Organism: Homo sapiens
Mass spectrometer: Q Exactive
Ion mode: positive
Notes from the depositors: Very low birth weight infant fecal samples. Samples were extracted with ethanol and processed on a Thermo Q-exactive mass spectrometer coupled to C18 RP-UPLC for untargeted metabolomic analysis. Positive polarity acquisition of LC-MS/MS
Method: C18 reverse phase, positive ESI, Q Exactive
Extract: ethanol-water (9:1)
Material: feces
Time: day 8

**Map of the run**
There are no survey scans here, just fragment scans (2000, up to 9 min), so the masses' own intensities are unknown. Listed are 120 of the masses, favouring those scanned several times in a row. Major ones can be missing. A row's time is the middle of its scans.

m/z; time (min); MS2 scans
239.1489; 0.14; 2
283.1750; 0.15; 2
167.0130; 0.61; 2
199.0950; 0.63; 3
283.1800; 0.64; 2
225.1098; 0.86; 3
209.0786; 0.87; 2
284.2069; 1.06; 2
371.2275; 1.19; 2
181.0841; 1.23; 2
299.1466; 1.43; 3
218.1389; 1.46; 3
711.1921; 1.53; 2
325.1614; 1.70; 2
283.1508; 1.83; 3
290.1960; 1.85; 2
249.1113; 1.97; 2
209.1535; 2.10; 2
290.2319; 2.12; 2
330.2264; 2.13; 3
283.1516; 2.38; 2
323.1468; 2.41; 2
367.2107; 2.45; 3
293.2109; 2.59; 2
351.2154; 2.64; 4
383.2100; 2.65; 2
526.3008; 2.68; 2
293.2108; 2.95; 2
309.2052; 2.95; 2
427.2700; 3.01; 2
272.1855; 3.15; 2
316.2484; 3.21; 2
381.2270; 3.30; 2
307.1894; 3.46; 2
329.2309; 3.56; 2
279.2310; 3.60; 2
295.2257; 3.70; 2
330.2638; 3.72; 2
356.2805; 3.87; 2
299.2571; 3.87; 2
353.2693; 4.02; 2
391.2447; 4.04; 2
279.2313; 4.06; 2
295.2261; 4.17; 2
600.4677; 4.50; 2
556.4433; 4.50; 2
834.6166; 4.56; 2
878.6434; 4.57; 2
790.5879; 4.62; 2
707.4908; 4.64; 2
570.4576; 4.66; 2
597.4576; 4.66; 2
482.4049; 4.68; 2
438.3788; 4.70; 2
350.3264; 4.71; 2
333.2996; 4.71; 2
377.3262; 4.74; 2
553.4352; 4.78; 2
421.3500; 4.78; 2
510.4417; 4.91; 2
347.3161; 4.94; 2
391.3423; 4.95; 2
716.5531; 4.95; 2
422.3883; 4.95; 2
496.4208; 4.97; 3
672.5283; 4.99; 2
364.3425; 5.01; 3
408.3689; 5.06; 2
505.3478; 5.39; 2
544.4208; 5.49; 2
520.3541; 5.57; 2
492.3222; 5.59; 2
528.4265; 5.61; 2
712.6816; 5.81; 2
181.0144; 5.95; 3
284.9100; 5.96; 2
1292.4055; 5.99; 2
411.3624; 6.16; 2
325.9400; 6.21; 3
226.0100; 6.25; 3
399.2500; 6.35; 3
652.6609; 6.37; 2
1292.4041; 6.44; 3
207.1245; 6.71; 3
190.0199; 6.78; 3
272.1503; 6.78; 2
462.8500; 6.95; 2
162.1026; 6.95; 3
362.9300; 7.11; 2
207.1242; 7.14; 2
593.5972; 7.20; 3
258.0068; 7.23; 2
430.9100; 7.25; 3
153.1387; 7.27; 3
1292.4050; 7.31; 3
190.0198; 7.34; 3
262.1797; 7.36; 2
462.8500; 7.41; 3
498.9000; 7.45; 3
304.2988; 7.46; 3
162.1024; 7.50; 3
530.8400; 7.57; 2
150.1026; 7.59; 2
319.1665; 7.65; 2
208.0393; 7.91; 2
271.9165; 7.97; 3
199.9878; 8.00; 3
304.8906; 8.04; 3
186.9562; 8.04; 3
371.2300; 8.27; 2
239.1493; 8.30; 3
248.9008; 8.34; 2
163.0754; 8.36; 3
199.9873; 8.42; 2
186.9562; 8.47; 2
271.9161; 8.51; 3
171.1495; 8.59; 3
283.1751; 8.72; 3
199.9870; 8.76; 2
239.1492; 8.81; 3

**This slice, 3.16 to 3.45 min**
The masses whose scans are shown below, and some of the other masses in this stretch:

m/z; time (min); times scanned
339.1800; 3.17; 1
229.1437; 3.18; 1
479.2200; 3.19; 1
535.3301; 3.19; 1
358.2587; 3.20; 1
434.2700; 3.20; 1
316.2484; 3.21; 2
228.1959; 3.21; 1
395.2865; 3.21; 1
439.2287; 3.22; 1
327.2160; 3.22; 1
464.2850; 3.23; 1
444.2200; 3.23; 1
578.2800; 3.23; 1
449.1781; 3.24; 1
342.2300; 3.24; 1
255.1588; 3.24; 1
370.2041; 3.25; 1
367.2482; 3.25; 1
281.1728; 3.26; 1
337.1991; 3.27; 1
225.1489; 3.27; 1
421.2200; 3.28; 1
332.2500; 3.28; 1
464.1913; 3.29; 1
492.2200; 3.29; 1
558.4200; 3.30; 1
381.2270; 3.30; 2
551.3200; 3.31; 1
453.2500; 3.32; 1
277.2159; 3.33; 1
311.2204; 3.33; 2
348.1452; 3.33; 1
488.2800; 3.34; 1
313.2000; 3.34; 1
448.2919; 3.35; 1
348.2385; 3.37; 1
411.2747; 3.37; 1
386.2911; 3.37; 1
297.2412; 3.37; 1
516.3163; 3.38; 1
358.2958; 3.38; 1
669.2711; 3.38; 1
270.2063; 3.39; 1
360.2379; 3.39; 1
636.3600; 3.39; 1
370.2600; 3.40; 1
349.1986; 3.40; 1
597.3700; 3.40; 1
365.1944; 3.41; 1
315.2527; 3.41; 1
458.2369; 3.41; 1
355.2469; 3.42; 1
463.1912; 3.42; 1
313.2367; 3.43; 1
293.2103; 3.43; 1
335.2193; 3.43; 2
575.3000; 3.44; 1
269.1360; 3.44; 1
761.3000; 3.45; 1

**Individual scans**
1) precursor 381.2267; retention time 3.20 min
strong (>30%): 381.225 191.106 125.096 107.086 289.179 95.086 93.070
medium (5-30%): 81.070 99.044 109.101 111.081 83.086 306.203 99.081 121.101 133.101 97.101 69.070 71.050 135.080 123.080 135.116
Tentatively the lipid MG 18:5;O2 (C21H32O6, [M+H]+). This scan alone may not settle the call. Confidence 0.73.
Peaks: 381.225 C21H33O6+ (precursor) | 289.179 C18H25O3+ (C3H8O3 lost) | 191.106 C12H15O2+ | 135.116 C10H15+ | 135.080 C9H11O+ | 133.101 C10H13+ | 125.096 C8H13O+ | 123.080 C8H11O+ | 121.101 C9H13+ | 111.081 C7H11O+ | 109.101 C8H13+ | 107.086 C8H11+ | 99.081 C6H11O+ | 99.044 C5H7O2+ | 97.101 C7H13+ | 95.086 C7H11+ | 93.070 C7H9+ | 83.086 C6H11+ | 81.070 C6H9+ | 71.050 C4H7O+ | 69.070 C5H9+

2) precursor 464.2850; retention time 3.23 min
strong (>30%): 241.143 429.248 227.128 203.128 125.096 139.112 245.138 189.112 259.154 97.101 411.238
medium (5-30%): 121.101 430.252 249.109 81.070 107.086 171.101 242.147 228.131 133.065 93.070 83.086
Ion formula probably C22H42NO9+.
Peaks: 429.248 C22H37O8+ (H2O + NH3 lost) | 411.238 C22H35O7+ (2 H2O + NH3 lost) | 259.154 C13H23O5+ | 245.138 C12H21O5+ | 241.143 C13H21O4+ | 227.128 C12H19O4+ | 203.128 C10H19O4+ | 189.112 C9H17O4+ | 171.101 C9H15O3+ | 139.112 C9H15O+ | 133.065 C9H9O+ | 125.096 C8H13O+ | 121.101 C9H13+ | 107.086 C8H11+ | 97.101 C7H13+ | 93.070 C7H9+ | 83.086 C6H11+ | 81.070 C6H9+

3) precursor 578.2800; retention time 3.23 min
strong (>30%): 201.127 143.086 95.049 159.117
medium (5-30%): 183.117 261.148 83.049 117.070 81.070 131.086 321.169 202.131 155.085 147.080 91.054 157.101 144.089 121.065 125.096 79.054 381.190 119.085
C26H44NO13+; most likely C26H40O13 as [M+NH4]+. No structure assigned. Confidence 0.88.
Peaks: 381.190 C20H29O7+ | 321.169 C18H25O5+ | 261.148 C16H21O3+ | 201.127 C14H17O+ | 183.117 C14H15+ | 159.117 C12H15+ | 157.101 C12H13+ | 155.085 C12H11+ | 147.080 C10H11O+ | 143.086 C11H11+ | 131.086 C10H11+ | 125.096 C8H13O+ | 121.065 C8H9O+ | 119.085 C9H11+ | 117.070 C9H9+ | 95.049 C6H7O+ | 91.054 C7H7+ | 83.049 C5H7O+ | 81.070 C6H9+ | 79.054 C6H7+

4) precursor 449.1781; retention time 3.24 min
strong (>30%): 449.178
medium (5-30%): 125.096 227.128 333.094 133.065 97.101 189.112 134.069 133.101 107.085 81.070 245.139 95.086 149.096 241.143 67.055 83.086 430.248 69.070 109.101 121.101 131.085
C21H30NaO9+; most likely C21H30O9 as [M+Na]+. No structure assigned. This ion alone may not settle the call. Confidence 0.74.
Peaks: 449.178 C21H30NaO9+ (precursor) | 333.094 C15H18NaO7+ | 245.139 C12H21O5+ | 227.128 C12H19O4+ | 189.112 C9H17O4+ | 149.096 C10H13O+ | 133.101 C10H13+ | 133.065 C9H9O+ | 131.085 C10H11+ | 125.096 C8H13O+ | 121.101 C9H13+ | 109.101 C8H13+ | 107.085 C8H11+ | 97.101 C7H13+ | 95.086 C7H11+ | 83.086 C6H11+ | 81.070 C6H9+ | 69.070 C5H9+ | 67.055 C5H7+

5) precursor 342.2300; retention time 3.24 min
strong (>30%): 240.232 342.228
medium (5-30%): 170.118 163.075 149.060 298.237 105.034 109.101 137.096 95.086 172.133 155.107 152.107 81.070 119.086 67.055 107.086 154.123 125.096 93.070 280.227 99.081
Ion formula probably C18H32NO5+. Confidence 0.81.
Peaks: 342.228 C18H32NO5+ (precursor) | 298.237 C17H32NO3+ (CO2 lost) | 280.227 C17H30NO2+ (CH2O3 lost) | 240.232 C15H30NO+ | 172.133 C9H18NO2+ | 170.118 C9H16NO2+ | 163.075 C10H11O2+ | 155.107 C9H15O2+ | 154.123 C9H16NO+ | 152.107 C9H14NO+ | 149.060 C9H9O2+ | 137.096 C9H13O+ | 125.096 C8H13O+ | 119.086 C9H11+ | 109.101 C8H13+ | 107.086 C8H11+ | 105.034 C7H5O+ | 99.081 C6H11O+ | 95.086 C7H11+ | 93.070 C7H9+ | 81.070 C6H9+ | 67.055 C5H7+

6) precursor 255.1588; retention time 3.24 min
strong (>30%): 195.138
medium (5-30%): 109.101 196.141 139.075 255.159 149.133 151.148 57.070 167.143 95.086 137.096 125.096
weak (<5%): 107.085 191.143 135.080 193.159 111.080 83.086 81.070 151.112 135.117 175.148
C14H23O4+; most likely C14H22O4 as [M+H]+. No structure assigned. Confidence 0.90.
Peaks: 255.159 C14H23O4+ (precursor) | 195.138 C12H19O2+ (C2H4O2 lost) | 167.143 C11H19O+ (C3H4O3 lost) | 151.148 C11H19+ | 149.133 C11H17+ | 139.075 C8H11O2+ | 137.096 C9H13O+ | 125.096 C8H13O+ | 109.101 C8H13+ | 95.086 C7H11+ | 57.070 C4H9+

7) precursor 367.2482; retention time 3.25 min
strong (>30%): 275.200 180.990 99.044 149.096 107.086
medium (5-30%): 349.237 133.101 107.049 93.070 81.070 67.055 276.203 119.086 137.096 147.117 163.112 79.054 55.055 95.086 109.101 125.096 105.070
Tentatively the lipid MG 18:4;O (C21H34O5, [M+H]+). Confidence 0.68.
Peaks: 349.237 C21H33O4+ (H2O lost) | 275.200 C18H27O2+ (C3H8O3 lost) | 163.112 C11H15O+ | 149.096 C10H13O+ | 147.117 C11H15+ | 137.096 C9H13O+ | 133.101 C10H13+ | 125.096 C8H13O+ | 119.086 C9H11+ | 109.101 C8H13+ | 107.086 C8H11+ | 107.049 C7H7O+ | 105.070 C8H9+ | 99.044 C5H7O2+ | 95.086 C7H11+ | 93.070 C7H9+ | 81.070 C6H9+ | 79.054 C6H7+ | 67.055 C5H7+ | 55.055 C4H7+

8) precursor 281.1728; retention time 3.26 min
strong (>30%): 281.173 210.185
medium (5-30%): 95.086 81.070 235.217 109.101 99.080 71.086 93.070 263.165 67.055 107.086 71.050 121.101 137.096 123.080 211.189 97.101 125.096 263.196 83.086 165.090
By mass alone: 121.101 C9H13+, 109.101 C8H13+, 107.086 C8H11+, 97.101 C7H13+, 95.086 C7H11+, 93.070 C7H9+, 83.086 C6H11+, 81.070 C6H9+, 71.086 C5H11+, 71.050 C4H7O+, 67.055 C5H7+.

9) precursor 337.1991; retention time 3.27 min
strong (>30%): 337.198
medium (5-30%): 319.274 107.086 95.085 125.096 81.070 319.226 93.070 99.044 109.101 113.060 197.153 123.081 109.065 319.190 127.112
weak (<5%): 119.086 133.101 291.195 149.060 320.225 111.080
Neutral losses: H2O to 319.190, CH2O2 to 291.195. By mass alone: 133.101 C10H13+, 119.086 C9H11+, 109.101 C8H13+, 107.086 C8H11+, 95.085 C7H11+, 93.070 C7H9+, 81.070 C6H9+.

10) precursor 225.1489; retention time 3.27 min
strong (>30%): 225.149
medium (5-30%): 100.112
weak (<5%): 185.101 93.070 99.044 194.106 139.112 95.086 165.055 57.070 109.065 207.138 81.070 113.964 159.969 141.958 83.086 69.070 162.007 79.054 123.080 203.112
C13H21O3+; most likely C13H20O3 as [M+H]+. No structure assigned. Confidence 0.93.
Peaks: 225.149 C13H21O3+ (precursor) | 207.138 C13H19O2+ (H2O lost) | 139.112 C9H15O+ (C4H6O2 lost) | 123.080 C8H11O+ | 109.065 C7H9O+ | 99.044 C5H7O2+ | 95.086 C7H11+ | 93.070 C7H9+ | 83.086 C6H11+ | 81.070 C6H9+ | 79.054 C6H7+ | 69.070 C5H9+ | 57.070 C4H9+

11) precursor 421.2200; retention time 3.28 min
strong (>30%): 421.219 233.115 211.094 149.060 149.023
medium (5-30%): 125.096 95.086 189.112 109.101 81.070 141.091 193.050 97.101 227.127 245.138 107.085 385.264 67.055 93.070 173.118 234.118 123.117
By mass alone: 123.117 C9H15+, 109.101 C8H13+, 107.085 C8H11+, 97.101 C7H13+, 95.086 C7H11+, 93.070 C7H9+, 81.070 C6H9+, 67.055 C5H7+. Formula candidates: C21H34NaO7+ 0.14.

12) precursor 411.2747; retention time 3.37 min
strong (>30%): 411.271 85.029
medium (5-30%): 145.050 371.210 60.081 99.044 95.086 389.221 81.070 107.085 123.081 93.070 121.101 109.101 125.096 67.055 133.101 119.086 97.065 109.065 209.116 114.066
Ion formula probably C23H39O6+. Confidence 0.58.
Candidates for C23H38O6 [M+H]+, with the chance of each: C=C(CO)C(=O)OCC(COC(=O)C(=C)COC)C1CCC(CCCCC)CC1 7% | C=C(CO)C(=O)OCC(COC(=O)C(=C)CO)C1CCC(CCCC(C)C)CC1 6% | CCC1CC(C)C(=O)C=CC2(C)OC2C(C)C(CC)OC(=O)CC(O)C(C)C1O 4% | other 83%
Peaks: 411.271 C23H39O6+ (precursor) | 209.116 C12H17O3+ | 145.050 C6H9O4+ | 133.101 C10H13+ | 125.096 C8H13O+ | 123.081 C8H11O+ | 121.101 C9H13+ | 119.086 C9H11+ | 109.101 C8H13+ | 109.065 C7H9O+ | 107.085 C8H11+ | 99.044 C5H7O2+ | 97.065 C6H9O+ | 95.086 C7H11+ | 93.070 C7H9+ | 85.029 C4H5O2+ | 81.070 C6H9+ | 67.055 C5H7+

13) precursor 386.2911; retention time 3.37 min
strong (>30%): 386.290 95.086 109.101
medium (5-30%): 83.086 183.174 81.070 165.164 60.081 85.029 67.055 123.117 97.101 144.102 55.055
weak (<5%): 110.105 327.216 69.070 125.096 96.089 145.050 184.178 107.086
C21H40NO5+; most likely C21H39NO5 as [M+H]+. No structure assigned. Confidence 0.83.
Peaks: 386.290 C21H40NO5+ (precursor) | 327.216 C18H31O5+ (C3H9N lost) | 183.174 C12H23O+ | 165.164 C12H21+ | 145.050 C6H9O4+ | 144.102 C7H14NO2+ | 125.096 C8H13O+ | 123.117 C9H15+ | 109.101 C8H13+ | 107.086 C8H11+ | 97.101 C7H13+ | 95.086 C7H11+ | 85.029 C4H5O2+ | 83.086 C6H11+ | 81.070 C6H9+ | 69.070 C5H9+ | 67.055 C5H7+ | 60.081 C3H10N+ | 55.055 C4H7+

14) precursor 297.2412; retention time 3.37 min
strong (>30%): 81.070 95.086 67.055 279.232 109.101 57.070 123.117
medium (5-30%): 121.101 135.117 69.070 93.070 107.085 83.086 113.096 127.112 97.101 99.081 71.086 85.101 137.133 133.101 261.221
Composition C18H33O3+; not identified further. This scan alone may not settle the call. Confidence 0.98.
Peaks: 279.232 C18H31O2+ (H2O lost) | 261.221 C18H29O+ (2 H2O lost) | 137.133 C10H17+ | 135.117 C10H15+ | 133.101 C10H13+ | 127.112 C8H15O+ | 123.117 C9H15+ | 121.101 C9H13+ | 113.096 C7H13O+ | 109.101 C8H13+ | 107.085 C8H11+ | 99.081 C6H11O+ | 97.101 C7H13+ | 95.086 C7H11+ | 93.070 C7H9+ | 85.101 C6H13+ | 83.086 C6H11+ | 81.070 C6H9+ | 71.086 C5H11+ | 69.070 C5H9+ | 67.055 C5H7+ | 57.070 C4H9+

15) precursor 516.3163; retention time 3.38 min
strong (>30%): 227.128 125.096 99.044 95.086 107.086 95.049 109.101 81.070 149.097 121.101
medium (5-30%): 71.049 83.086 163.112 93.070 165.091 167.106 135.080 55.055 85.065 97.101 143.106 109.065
Ion formula probably C26H46NO9+. Confidence 0.51.
Candidates for C26H42O9 [M+NH4]+, with the chance of each: Pseudomonic acid D, CC(=CC(=O)OCCCCC=CCCC(=O)O)CC1OCC(CC2OC2C(C)C(C)O)C(O)C1O 43% | other 57%
Peaks: 227.128 C12H19O4+ | 167.106 C10H15O2+ | 165.091 C10H13O2+ | 163.112 C11H15O+ | 149.097 C10H13O+ | 143.106 C8H15O2+ | 135.080 C9H11O+ | 125.096 C8H13O+ | 121.101 C9H13+ | 109.101 C8H13+ | 109.065 C7H9O+ | 107.086 C8H11+ | 99.044 C5H7O2+ | 97.101 C7H13+ | 95.086 C7H11+ | 95.049 C6H7O+ | 93.070 C7H9+ | 85.065 C5H9O+ | 83.086 C6H11+ | 81.070 C6H9+ | 71.049 C4H7O+ | 55.055 C4H7+

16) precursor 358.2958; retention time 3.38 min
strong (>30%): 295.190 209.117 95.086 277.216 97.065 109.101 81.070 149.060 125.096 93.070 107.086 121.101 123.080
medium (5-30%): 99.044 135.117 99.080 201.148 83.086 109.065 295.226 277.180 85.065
Ion formula probably C20H40NO4+. This scan alone may not settle the call. Confidence 0.75.
Peaks: 295.226 C18H31O3+ | 277.216 C18H29O2+ | 201.148 C11H21O3+ | 149.060 C9H9O2+ | 135.117 C10H15+ | 125.096 C8H13O+ | 123.080 C8H11O+ | 121.101 C9H13+ | 109.101 C8H13+ | 109.065 C7H9O+ | 107.086 C8H11+ | 99.080 C6H11O+ | 99.044 C5H7O2+ | 97.065 C6H9O+ | 95.086 C7H11+ | 93.070 C7H9+ | 85.065 C5H9O+ | 83.086 C6H11+ | 81.070 C6H9+

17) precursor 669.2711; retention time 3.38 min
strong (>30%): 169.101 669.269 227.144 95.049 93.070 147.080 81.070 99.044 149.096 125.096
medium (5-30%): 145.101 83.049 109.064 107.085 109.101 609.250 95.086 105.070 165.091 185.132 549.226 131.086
C30H46NaO15+; most likely C30H46O15 as [M+Na]+. No structure assigned. This ion alone may not settle the call. Confidence 0.78.
Peaks: 669.269 C30H46NaO15+ (precursor) | 609.250 C28H42NaO13+ (C2H4O2 lost) | 227.144 C16H19O+ | 185.132 C14H17+ | 169.101 C13H13+ | 165.091 C10H13O2+ | 149.096 C10H13O+ | 147.080 C10H11O+ | 145.101 C11H13+ | 131.086 C10H11+ | 125.096 C8H13O+ | 109.101 C8H13+ | 109.064 C7H9O+ | 107.085 C8H11+ | 105.070 C8H9+ | 99.044 C5H7O2+ | 95.086 C7H11+ | 95.049 C6H7O+ | 93.070 C7H9+ | 83.049 C5H7O+ | 81.070 C6H9+

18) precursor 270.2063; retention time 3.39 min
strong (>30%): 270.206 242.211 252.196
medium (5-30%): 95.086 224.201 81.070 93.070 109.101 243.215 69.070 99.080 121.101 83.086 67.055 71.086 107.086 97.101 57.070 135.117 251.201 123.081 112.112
Composition C15H28NO3+; not identified further. Confidence 0.99.
Peaks: 270.206 C15H28NO3+ (precursor) | 252.196 C15H26NO2+ (H2O lost) | 242.211 C14H28NO2+ (CO lost) | 224.201 C14H26NO+ (CH2O2 lost) | 135.117 C10H15+ | 123.081 C8H11O+ | 121.101 C9H13+ | 112.112 C7H14N+ | 109.101 C8H13+ | 107.086 C8H11+ | 99.080 C6H11O+ | 97.101 C7H13+ | 95.086 C7H11+ | 93.070 C7H9+ | 83.086 C6H11+ | 81.070 C6H9+ | 71.086 C5H11+ | 69.070 C5H9+ | 67.055 C5H7+ | 57.070 C4H9+

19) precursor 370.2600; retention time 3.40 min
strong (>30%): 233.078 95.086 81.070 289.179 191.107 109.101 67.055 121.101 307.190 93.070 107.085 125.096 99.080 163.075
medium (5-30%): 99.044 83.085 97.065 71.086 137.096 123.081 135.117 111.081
C20H36NO5+; most likely C20H32O5 as [M+NH4]+. No structure assigned. This scan alone may not settle the call. Confidence 0.73.
Peaks: 307.190 C18H27O4+ | 289.179 C18H25O3+ | 191.107 C12H15O2+ | 163.075 C10H11O2+ | 137.096 C9H13O+ | 135.117 C10H15+ | 125.096 C8H13O+ | 123.081 C8H11O+ | 121.101 C9H13+ | 111.081 C7H11O+ | 109.101 C8H13+ | 107.085 C8H11+ | 99.080 C6H11O+ | 99.044 C5H7O2+ | 97.065 C6H9O+ | 95.086 C7H11+ | 93.070 C7H9+ | 83.085 C6H11+ | 81.070 C6H9+ | 71.086 C5H11+ | 67.055 C5H7+

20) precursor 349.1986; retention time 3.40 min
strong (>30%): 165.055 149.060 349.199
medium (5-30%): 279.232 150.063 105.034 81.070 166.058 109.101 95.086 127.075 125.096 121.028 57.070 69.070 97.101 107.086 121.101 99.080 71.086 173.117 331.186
Ion formula probably C20H29O5+. This scan alone may not settle the call. Confidence 0.71.
Peaks: 349.199 C20H29O5+ (precursor) | 173.117 C9H17O3+ | 165.055 C9H9O3+ | 149.060 C9H9O2+ | 127.075 C7H11O2+ | 125.096 C8H13O+ | 121.101 C9H13+ | 121.028 C7H5O2+ | 109.101 C8H13+ | 107.086 C8H11+ | 105.034 C7H5O+ | 99.080 C6H11O+ | 97.101 C7H13+ | 95.086 C7H11+ | 81.070 C6H9+ | 71.086 C5H11+ | 69.070 C5H9+ | 57.070 C4H9+

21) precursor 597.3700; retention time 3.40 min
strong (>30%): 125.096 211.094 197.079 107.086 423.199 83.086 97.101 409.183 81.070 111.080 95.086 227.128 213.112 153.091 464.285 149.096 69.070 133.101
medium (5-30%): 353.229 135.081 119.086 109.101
By mass alone: 133.101 C10H13+, 119.086 C9H11+, 109.101 C8H13+, 107.086 C8H11+, 97.101 C7H13+, 95.086 C7H11+, 83.086 C6H11+, 81.070 C6H9+, 69.070 C5H9+.

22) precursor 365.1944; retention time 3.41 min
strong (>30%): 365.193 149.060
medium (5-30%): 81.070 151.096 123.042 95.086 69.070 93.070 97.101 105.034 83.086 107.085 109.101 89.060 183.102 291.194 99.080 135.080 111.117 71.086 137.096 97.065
Ion formula probably C18H30NaO6+. This ion alone may not settle the call. Confidence 0.87.
Peaks: 365.193 C18H30NaO6+ (precursor) | 291.194 C16H28NaO3+ (C2H2O3 lost) | 183.102 C10H15O3+ | 151.096 C6H15O4+ | 149.060 C9H9O2+ | 137.096 C9H13O+ | 135.080 C9H11O+ | 123.042 C5H8NaO2+ | 111.117 C8H15+ | 109.101 C8H13+ | 107.085 C8H11+ | 105.034 C7H5O+ | 99.080 C6H11O+ | 97.101 C7H13+ | 97.065 C6H9O+ | 95.086 C7H11+ | 93.070 C7H9+ | 89.060 C4H9O2+ | 83.086 C6H11+ | 81.070 C6H9+ | 71.086 C5H11+ | 69.070 C5H9+

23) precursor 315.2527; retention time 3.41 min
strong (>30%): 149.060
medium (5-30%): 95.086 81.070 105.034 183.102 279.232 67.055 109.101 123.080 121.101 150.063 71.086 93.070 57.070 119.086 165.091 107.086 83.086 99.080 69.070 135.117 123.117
C18H35O4+; most likely C18H34O4 as [M+H]+. No structure assigned.

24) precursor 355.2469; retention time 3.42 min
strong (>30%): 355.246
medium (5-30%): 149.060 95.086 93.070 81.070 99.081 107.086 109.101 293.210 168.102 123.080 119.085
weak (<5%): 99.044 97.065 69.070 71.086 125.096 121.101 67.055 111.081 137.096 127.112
Ion formula probably C20H35O5+. This scan alone may not settle the call. Confidence 0.70.
Peaks: 355.246 C20H35O5+ (precursor) | 293.210 C18H29O3+ (C2H6O2 lost) | 149.060 C9H9O2+ | 137.096 C9H13O+ | 127.112 C8H15O+ | 125.096 C8H13O+ | 123.080 C8H11O+ | 121.101 C9H13+ | 119.085 C9H11+ | 111.081 C7H11O+ | 109.101 C8H13+ | 107.086 C8H11+ | 99.081 C6H11O+ | 99.044 C5H7O2+ | 97.065 C6H9O+ | 95.086 C7H11+ | 93.070 C7H9+ | 81.070 C6H9+ | 71.086 C5H11+ | 69.070 C5H9+ | 67.055 C5H7+

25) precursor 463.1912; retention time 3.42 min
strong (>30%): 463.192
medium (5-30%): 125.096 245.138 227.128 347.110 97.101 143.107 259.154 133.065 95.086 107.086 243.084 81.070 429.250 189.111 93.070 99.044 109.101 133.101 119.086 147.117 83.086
Ion formula probably C22H32NaO9+. This scan alone may not settle the call. Confidence 0.82.
Peaks: 463.192 C22H32NaO9+ (precursor) | 347.110 C16H20NaO7+ | 259.154 C13H23O5+ | 245.138 C12H21O5+ | 243.084 C9H16NaO6+ | 227.128 C12H19O4+ | 189.111 C9H17O4+ | 147.117 C11H15+ | 143.107 C8H15O2+ | 133.101 C10H13+ | 133.065 C9H9O+ | 125.096 C8H13O+ | 119.086 C9H11+ | 109.101 C8H13+ | 107.086 C8H11+ | 99.044 C5H7O2+ | 97.101 C7H13+ | 95.086 C7H11+ | 93.070 C7H9+ | 83.086 C6H11+ | 81.070 C6H9+

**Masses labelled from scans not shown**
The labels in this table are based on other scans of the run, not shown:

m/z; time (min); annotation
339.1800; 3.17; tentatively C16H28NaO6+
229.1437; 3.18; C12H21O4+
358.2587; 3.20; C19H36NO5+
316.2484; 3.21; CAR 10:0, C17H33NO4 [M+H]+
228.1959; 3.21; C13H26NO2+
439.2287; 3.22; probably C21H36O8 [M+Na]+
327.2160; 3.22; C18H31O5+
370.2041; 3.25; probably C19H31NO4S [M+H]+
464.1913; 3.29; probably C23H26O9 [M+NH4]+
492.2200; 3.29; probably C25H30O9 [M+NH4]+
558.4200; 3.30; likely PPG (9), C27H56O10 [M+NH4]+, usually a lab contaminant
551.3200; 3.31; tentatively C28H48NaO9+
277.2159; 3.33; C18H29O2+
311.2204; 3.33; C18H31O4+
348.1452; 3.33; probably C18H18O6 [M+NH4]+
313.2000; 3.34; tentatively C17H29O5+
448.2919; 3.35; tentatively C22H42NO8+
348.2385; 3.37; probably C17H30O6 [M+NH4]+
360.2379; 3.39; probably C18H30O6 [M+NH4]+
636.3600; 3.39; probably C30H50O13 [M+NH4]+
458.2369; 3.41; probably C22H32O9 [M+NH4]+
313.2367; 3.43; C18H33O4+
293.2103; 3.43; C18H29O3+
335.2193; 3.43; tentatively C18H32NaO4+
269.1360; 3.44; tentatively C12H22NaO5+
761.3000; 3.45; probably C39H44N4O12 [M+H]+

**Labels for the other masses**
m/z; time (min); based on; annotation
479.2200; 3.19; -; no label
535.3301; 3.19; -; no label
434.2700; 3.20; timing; probably [M+NH4]+ of the molecule that gives 439.2287 (C21H36O8)
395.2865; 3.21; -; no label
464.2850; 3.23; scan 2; tentatively C22H42NO9+
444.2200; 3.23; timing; probably [M+NH4]+ of the molecule that gives 449.1781 (C21H30O9)
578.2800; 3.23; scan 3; probably C26H40O13 [M+NH4]+
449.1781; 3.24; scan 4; probably C21H30O9 [M+Na]+
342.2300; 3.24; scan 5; tentatively C18H32NO5+
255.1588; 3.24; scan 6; probably C14H22O4 [M+H]+
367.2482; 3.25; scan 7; tentatively MG 18:4;O, C21H34O5 [M+H]+
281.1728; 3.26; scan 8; no label
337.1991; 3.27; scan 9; no label
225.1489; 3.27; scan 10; probably C13H20O3 [M+H]+
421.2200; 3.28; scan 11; no label
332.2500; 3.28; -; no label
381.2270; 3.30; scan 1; tentatively MG 18:5;O2, C21H32O6 [M+H]+
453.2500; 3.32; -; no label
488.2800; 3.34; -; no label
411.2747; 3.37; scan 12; tentatively C23H39O6+
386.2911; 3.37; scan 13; probably C21H39NO5 [M+H]+
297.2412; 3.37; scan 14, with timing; probably [M+H-H2O]+ of the molecule that gives 315.2527 (C18H34O4)
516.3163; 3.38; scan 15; tentatively C26H46NO9+
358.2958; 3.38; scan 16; tentatively C20H40NO4+
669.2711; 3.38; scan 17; probably C30H46O15 [M+Na]+
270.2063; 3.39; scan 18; C15H28NO3+
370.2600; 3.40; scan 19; probably C20H32O5 [M+NH4]+
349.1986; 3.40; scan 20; tentatively C20H29O5+
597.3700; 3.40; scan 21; no label
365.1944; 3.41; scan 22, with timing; probably [M+Na]+ of the molecule that gives 360.2379 (C18H30O6)
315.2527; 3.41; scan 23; probably C18H34O4 [M+H]+
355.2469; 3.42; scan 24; tentatively C20H35O5+
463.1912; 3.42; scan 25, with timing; probably [M+Na]+ of the molecule that gives 458.2369 (C22H32O9)
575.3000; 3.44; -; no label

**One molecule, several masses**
- At 3.22 min, 2 masses probably come from one molecule, C21H36O8: 439.2287 [M+Na]+ and 434.2700 [M+NH4]+.
- At 3.24 min, 2 masses probably come from one molecule, C21H30O9: 449.1781 [M+Na]+ and 444.2200 [M+NH4]+.
- At 3.39 min, 2 masses probably come from one molecule, C18H30O6: 360.2379 [M+NH4]+ and 365.1944 [M+Na]+.
- At 3.41 min, 2 masses probably come from one molecule, C18H34O4: 315.2527 [M+H]+ and 297.2412 [M+H-H2O]+.
- At 3.41 min, 2 masses probably come from one molecule, C22H32O9: 458.2369 [M+NH4]+ and 463.1912 [M+Na]+.